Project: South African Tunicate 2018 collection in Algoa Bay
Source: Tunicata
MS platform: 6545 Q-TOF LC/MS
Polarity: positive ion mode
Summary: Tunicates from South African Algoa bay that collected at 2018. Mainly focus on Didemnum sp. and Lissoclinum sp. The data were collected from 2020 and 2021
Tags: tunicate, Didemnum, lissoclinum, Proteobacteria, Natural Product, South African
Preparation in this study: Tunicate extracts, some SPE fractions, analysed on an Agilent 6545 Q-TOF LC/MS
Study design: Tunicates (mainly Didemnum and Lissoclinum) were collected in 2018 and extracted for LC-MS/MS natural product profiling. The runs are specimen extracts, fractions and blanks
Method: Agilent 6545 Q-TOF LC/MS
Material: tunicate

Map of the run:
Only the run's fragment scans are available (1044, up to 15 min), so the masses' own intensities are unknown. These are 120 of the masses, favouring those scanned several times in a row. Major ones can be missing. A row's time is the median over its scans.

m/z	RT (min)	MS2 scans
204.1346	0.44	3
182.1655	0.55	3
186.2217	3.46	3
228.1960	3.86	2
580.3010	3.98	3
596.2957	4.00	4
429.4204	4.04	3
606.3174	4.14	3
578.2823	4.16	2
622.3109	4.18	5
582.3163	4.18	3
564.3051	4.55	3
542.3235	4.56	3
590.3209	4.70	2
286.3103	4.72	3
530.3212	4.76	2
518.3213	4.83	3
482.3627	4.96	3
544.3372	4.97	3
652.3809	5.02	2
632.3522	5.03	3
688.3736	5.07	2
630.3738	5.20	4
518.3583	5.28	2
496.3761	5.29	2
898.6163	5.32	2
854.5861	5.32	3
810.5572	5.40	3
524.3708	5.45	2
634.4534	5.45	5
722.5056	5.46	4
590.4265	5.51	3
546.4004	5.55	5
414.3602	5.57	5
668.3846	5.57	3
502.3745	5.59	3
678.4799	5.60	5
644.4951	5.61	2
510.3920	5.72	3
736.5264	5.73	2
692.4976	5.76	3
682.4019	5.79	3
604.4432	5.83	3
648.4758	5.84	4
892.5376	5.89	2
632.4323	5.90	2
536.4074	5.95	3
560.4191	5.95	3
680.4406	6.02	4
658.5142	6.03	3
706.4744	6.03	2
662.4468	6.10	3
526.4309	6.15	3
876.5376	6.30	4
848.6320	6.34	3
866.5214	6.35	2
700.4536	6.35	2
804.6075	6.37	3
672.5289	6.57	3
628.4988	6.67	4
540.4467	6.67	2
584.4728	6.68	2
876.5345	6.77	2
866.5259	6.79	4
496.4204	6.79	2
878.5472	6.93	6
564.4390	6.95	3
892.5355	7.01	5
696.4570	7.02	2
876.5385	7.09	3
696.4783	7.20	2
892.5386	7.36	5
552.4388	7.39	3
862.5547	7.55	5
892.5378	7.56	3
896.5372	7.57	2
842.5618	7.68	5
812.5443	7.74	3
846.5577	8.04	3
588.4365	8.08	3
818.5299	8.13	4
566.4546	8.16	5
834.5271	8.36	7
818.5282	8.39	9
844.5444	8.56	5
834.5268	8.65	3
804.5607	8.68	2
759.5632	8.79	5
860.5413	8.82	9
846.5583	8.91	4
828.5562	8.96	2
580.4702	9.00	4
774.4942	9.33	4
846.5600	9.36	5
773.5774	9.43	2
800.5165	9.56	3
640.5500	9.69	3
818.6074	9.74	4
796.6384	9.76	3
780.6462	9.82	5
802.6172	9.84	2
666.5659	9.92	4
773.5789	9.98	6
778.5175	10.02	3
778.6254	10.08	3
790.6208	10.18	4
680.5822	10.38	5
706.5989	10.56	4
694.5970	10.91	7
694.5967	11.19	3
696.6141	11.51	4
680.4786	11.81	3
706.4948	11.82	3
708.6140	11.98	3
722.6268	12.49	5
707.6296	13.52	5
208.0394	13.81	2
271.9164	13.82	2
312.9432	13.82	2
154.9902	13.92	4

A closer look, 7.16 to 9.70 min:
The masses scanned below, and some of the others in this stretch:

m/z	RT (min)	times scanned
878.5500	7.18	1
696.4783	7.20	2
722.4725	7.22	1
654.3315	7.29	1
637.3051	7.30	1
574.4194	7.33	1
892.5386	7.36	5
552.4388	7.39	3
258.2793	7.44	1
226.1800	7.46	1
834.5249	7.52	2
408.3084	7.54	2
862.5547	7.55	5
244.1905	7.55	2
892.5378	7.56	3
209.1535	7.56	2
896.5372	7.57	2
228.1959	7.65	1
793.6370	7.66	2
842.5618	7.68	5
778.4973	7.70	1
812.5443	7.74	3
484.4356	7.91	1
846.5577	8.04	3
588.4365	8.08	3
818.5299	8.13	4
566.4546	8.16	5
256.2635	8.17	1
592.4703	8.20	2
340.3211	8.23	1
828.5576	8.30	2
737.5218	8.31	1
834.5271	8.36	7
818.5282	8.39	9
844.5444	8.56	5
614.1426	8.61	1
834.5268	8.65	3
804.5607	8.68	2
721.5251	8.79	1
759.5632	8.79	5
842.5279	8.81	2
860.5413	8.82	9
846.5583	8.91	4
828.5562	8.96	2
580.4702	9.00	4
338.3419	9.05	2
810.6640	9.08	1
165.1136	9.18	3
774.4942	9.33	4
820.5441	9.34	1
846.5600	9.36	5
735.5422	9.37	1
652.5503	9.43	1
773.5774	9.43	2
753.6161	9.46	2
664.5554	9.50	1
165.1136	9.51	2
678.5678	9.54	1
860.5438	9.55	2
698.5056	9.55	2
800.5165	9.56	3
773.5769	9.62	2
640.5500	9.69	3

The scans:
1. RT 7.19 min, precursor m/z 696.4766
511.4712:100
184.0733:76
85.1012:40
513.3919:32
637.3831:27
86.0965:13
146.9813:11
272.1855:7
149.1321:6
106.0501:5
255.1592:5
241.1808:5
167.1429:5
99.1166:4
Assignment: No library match. No formula scored well. By mass alone: 149.1321 C11H17+, 106.0501 C3H8NO3+, 86.0965 C5H12N+, 85.1012 C6H13+.

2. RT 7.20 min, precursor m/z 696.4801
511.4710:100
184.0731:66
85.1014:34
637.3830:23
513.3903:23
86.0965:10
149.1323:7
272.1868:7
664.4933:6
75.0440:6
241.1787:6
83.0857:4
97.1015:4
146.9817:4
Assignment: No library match. No formula scored well. By mass alone: 149.1323 C11H17+, 86.0965 C5H12N+, 85.1014 C6H13+, 75.0440 C3H7O2+.

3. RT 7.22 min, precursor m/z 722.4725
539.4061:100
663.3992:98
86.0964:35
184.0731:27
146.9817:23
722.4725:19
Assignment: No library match. No formula scored well. Losses from the precursor: C3H9N to 663.3992. By mass alone: 86.0964 C5H12N+.

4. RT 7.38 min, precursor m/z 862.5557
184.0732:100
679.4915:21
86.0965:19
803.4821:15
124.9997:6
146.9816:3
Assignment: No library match. No formula scored well. Losses from the precursor: C3H9N to 803.4821. By mass alone: 86.0965 C5H12N+.

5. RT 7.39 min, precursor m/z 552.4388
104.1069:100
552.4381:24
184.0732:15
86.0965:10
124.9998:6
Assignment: Tentatively the lipid LPC O-21:0 (C29H62NO6P, [M+H]+).
Peak assignments: 86.0965: C5H12N+ | 104.1069: C5H14NO+ | 124.9998: C2H6O4P+ | 552.4381: C29H63NO6P+ (precursor)

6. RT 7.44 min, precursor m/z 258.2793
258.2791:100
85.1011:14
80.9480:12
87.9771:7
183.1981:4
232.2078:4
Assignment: Ion formula probably C16H36NO+.

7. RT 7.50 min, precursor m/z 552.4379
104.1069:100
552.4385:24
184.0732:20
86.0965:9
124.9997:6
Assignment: Tentatively the lipid LPC O-21:0 (C29H62NO6P, [M+H]+).
Peak assignments: 86.0965: C5H12N+ | 104.1069: C5H14NO+ | 124.9997: C2H6O4P+ | 552.4385: C29H63NO6P+ (precursor)

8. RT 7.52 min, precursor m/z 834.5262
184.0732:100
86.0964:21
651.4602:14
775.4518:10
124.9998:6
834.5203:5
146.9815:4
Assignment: Ion formula probably C44H78NNaO10P+. This ion alone may not settle the call.
Peak assignments: 86.0964: C5H12N+ | 146.9815: C2H5NaO4P+ | 775.4518: C41H69NaO10P+ | 834.5203: C44H78NNaO10P+ (precursor)

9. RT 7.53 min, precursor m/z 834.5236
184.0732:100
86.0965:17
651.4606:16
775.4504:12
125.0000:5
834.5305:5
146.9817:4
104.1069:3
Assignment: Ion formula probably C44H78NNaO10P+. This ion alone may not settle the call.
Peak assignments: 86.0965: C5H12N+ | 775.4504: C41H69NaO10P+ | 834.5305: C44H78NNaO10P+ (precursor)

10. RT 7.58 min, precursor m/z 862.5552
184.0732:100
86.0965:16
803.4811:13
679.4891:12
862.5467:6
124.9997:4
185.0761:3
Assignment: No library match. No formula scored well. Losses from the precursor: C3H9N to 803.4811. By mass alone: 86.0965 C5H12N+.

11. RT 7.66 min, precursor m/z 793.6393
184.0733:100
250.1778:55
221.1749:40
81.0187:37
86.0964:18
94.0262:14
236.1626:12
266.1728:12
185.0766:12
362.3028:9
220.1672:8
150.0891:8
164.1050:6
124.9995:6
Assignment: Ion formula probably C43H90N2O8P+. This ion alone may not settle the call.
Peak assignments: 86.0964: C5H12N+ | 124.9995: C2H6O4P+ | 221.1749: C11H25O4+

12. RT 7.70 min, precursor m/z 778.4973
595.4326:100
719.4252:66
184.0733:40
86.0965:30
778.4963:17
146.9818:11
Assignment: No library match. No formula scored well. Losses from the precursor: C3H9N to 719.4252. By mass alone: 86.0965 C5H12N+.

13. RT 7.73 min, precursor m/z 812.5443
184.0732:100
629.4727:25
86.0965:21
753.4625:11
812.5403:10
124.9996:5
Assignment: Ion C44H79NO10P+, likely [M+H]+ of C44H78NO10P; structure open. Class: Glycerophospholipids.
Peak assignments: 86.0965: C5H12N+ | 124.9996: C2H6O4P+ | 812.5403: C44H79NO10P+ (precursor)

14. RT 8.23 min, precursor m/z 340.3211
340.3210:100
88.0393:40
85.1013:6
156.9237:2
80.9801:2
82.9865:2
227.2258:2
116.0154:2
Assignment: Ion formula C21H42NO2+; adduct and structure open.
Peak assignments: 85.1013: C6H13+ | 88.0393: C3H6NO2+ | 340.3210: C21H42NO2+ (precursor)

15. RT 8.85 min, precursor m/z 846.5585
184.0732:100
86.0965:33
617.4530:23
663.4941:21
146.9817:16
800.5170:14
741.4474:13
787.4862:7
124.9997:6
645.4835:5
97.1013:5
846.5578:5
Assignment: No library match. No formula scored well. Losses from the precursor: C2H6O to 800.5170. By mass alone: 97.1013 C7H13+, 86.0965 C5H12N+.

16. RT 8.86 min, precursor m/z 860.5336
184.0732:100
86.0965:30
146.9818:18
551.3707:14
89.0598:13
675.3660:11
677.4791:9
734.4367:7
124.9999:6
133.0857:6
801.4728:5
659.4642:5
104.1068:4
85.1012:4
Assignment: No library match. No formula scored well. By mass alone: 133.0857 C6H13O3+, 89.0598 C4H9O2+, 86.0965 C5H12N+.

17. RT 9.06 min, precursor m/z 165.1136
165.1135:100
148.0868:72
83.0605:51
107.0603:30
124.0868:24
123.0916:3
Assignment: Ion formula C8H13N4+; adduct and structure open.
Peak assignments: 83.0605: C4H7N2+ | 107.0603: C6H7N2+ | 123.0916: C7H11N2+ | 124.0868: C6H10N3+ | 148.0868: C8H10N3+ | 165.1135: C8H13N4+ (precursor)

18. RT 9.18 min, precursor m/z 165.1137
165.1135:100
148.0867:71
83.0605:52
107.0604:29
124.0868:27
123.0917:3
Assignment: Ion formula C8H13N4+; adduct and structure open.
Peak assignments: 83.0605: C4H7N2+ | 107.0604: C6H7N2+ | 123.0917: C7H11N2+ | 124.0868: C6H10N3+ | 148.0867: C8H10N3+ | 165.1135: C8H13N4+ (precursor)

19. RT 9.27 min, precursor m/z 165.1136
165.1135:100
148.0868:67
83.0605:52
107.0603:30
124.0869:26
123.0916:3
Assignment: Ion formula C8H13N4+; adduct and structure open.
Peak assignments: 83.0605: C4H7N2+ | 107.0603: C6H7N2+ | 124.0869: C6H10N3+ | 148.0868: C8H10N3+ | 165.1135: C8H13N4+ (precursor)

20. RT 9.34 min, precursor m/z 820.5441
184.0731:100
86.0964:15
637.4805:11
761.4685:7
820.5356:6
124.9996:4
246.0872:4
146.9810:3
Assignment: Probably PC 38:7;O, C46H78NO9P, as [M+H]+.
Peak assignments: 86.0964: C5H12N+

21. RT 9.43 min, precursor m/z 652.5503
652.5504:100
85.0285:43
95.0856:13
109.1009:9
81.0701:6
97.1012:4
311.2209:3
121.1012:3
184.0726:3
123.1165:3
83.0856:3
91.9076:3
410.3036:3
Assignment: Ion C39H74NO6+, likely [M]+ of C39H74NO6; structure open.
Peak assignments: 81.0701: C6H9+ | 83.0856: C6H11+ | 85.0285: C4H5O2+ | 95.0856: C7H11+ | 97.1012: C7H13+ | 109.1009: C8H13+ | 121.1012: C9H13+ | 123.1165: C9H15+ | 311.2209: C18H31O4+ | 652.5504: C39H74NO6+ (precursor)

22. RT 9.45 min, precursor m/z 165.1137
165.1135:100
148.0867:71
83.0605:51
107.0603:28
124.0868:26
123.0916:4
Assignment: Ion formula C8H13N4+; adduct and structure open.
Peak assignments: 83.0605: C4H7N2+ | 107.0603: C6H7N2+ | 123.0916: C7H11N2+ | 124.0868: C6H10N3+ | 148.0867: C8H10N3+ | 165.1135: C8H13N4+ (precursor)

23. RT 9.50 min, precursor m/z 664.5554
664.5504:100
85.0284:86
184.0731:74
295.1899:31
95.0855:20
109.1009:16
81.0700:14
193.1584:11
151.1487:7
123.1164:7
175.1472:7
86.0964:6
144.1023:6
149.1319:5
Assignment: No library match. No formula scored well. By mass alone: 151.1487 C11H19+, 149.1319 C11H17+, 144.1023 C7H14NO2+, 123.1164 C9H15+, 109.1009 C8H13+, 95.0855 C7H11+, 86.0964 C5H12N+, 85.0284 C4H5O2+, 81.0700 C6H9+.

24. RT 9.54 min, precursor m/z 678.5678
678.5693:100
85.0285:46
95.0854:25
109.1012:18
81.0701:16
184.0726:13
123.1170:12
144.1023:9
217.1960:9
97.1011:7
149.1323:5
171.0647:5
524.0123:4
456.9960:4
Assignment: Ion formula probably C41H76NO6+. This spectrum alone may not be enough to confirm it.
Peak assignments: 81.0701: C6H9+ | 85.0285: C4H5O2+ | 95.0854: C7H11+ | 97.1011: C7H13+ | 109.1012: C8H13+ | 123.1170: C9H15+ | 149.1323: C11H17+ | 171.0647: C8H11O4+ | 678.5693: C41H76NO6+ (precursor)

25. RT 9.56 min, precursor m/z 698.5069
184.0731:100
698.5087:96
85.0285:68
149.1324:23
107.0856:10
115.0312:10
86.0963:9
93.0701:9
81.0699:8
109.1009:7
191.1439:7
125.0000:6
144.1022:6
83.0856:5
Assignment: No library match. No formula scored well. By mass alone: 149.1324 C11H17+, 144.1022 C7H14NO2+, 109.1009 C8H13+, 107.0856 C8H11+, 93.0701 C7H9+, 86.0963 C5H12N+, 85.0285 C4H5O2+, 83.0856 C6H11+, 81.0699 C6H9+.

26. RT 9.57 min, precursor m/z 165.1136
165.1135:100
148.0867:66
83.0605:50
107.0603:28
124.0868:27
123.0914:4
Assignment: Ion formula C8H13N4+; adduct and structure open.
Peak assignments: 83.0605: C4H7N2+ | 107.0603: C6H7N2+ | 123.0914: C7H11N2+ | 124.0868: C6H10N3+ | 148.0867: C8H10N3+ | 165.1135: C8H13N4+ (precursor)

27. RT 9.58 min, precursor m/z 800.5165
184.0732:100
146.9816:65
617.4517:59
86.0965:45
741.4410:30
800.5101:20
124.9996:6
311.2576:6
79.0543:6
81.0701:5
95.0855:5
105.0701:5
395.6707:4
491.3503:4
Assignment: Ion formula C44H76NNaO8P+; adduct and structure open. Class: Glycerophospholipids.
Peak assignments: 79.0543: C6H7+ | 81.0701: C6H9+ | 86.0965: C5H12N+ | 95.0855: C7H11+ | 105.0701: C8H9+ | 146.9816: C2H5NaO4P+ | 311.2576: C19H35O3+

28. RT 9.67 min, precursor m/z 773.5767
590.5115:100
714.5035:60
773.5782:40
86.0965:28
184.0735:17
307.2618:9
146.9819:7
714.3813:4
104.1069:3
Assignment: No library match. No formula scored well. Losses from the precursor: C3H9N to 714.5035. By mass alone: 86.0965 C5H12N+.

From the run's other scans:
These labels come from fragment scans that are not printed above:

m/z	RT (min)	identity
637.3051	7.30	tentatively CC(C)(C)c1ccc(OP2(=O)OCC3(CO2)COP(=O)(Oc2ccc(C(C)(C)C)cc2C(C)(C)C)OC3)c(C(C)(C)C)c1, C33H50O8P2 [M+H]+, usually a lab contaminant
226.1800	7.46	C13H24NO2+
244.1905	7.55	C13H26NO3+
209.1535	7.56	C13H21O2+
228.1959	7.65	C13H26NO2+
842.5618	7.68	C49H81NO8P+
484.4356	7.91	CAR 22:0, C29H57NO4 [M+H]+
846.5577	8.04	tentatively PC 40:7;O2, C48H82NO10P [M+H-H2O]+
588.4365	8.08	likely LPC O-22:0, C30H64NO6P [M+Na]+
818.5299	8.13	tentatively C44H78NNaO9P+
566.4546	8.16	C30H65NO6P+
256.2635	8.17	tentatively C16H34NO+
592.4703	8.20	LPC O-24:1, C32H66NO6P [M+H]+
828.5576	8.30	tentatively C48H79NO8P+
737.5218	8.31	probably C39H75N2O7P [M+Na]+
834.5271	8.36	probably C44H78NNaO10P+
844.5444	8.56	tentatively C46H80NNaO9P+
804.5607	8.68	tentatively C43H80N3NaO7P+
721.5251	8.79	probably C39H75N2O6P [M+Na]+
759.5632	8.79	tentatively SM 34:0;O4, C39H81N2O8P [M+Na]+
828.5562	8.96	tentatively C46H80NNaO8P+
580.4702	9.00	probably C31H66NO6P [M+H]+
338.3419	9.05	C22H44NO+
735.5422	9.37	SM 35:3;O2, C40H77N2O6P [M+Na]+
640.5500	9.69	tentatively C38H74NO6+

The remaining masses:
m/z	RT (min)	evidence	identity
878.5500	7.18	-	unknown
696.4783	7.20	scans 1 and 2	unknown
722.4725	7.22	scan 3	unknown
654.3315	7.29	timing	probably [M+NH4]+ of the molecule that gives 637.3051 (C33H50O8P2), usually a lab contaminant
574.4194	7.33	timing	probably [M+Na]+ of the molecule that gives 552.4388 (tentatively LPC O-21:0)
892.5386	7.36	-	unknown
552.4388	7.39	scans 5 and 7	tentatively LPC O-21:0, C29H62NO6P [M+H]+
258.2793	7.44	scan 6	tentatively C16H36NO+
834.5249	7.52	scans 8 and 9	tentatively C44H78NNaO10P+
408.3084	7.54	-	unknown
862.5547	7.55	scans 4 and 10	unknown
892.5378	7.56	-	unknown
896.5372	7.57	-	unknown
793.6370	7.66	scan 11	tentatively C43H90N2O8P+
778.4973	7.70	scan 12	unknown
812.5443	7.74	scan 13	probably C44H78NO10P [M+H]+
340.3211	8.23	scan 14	C21H42NO2+
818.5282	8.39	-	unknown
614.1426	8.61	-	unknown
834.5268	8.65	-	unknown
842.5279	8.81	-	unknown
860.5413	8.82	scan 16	unknown
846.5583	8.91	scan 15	unknown
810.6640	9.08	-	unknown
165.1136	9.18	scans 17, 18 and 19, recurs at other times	C8H13N4+ (perhaps background, or a peak's tail)
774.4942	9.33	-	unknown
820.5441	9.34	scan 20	likely PC 38:7;O, C46H78NO9P [M+H]+
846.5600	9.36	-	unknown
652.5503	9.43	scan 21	probably C39H74NO6 [M]+
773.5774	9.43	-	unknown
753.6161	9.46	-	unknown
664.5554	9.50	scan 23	unknown
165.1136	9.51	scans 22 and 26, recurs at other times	C8H13N4+ (perhaps background, or a peak's tail)
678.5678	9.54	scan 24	tentatively C41H76NO6+
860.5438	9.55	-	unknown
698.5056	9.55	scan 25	unknown
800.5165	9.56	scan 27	C44H76NNaO8P+
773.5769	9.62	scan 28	unknown

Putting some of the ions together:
- At 7.30 min, 2 masses probably come from one molecule, tentatively CC(C)(C)c1ccc(OP2(=O)OCC3(CO2)COP(=O)(Oc2ccc(C(C)(C)C)cc2C(C)(C)C)OC3)c(C(C)(C)C)c1 (C33H50O8P2), usually a lab contaminant: 637.3051 [M+H]+ and 654.3315 [M+NH4]+.
- At 7.39 min, 2 masses probably come from one molecule, tentatively LPC O-21:0 (C29H62NO6P): 552.4388 [M+H]+ and 574.4194 [M+Na]+.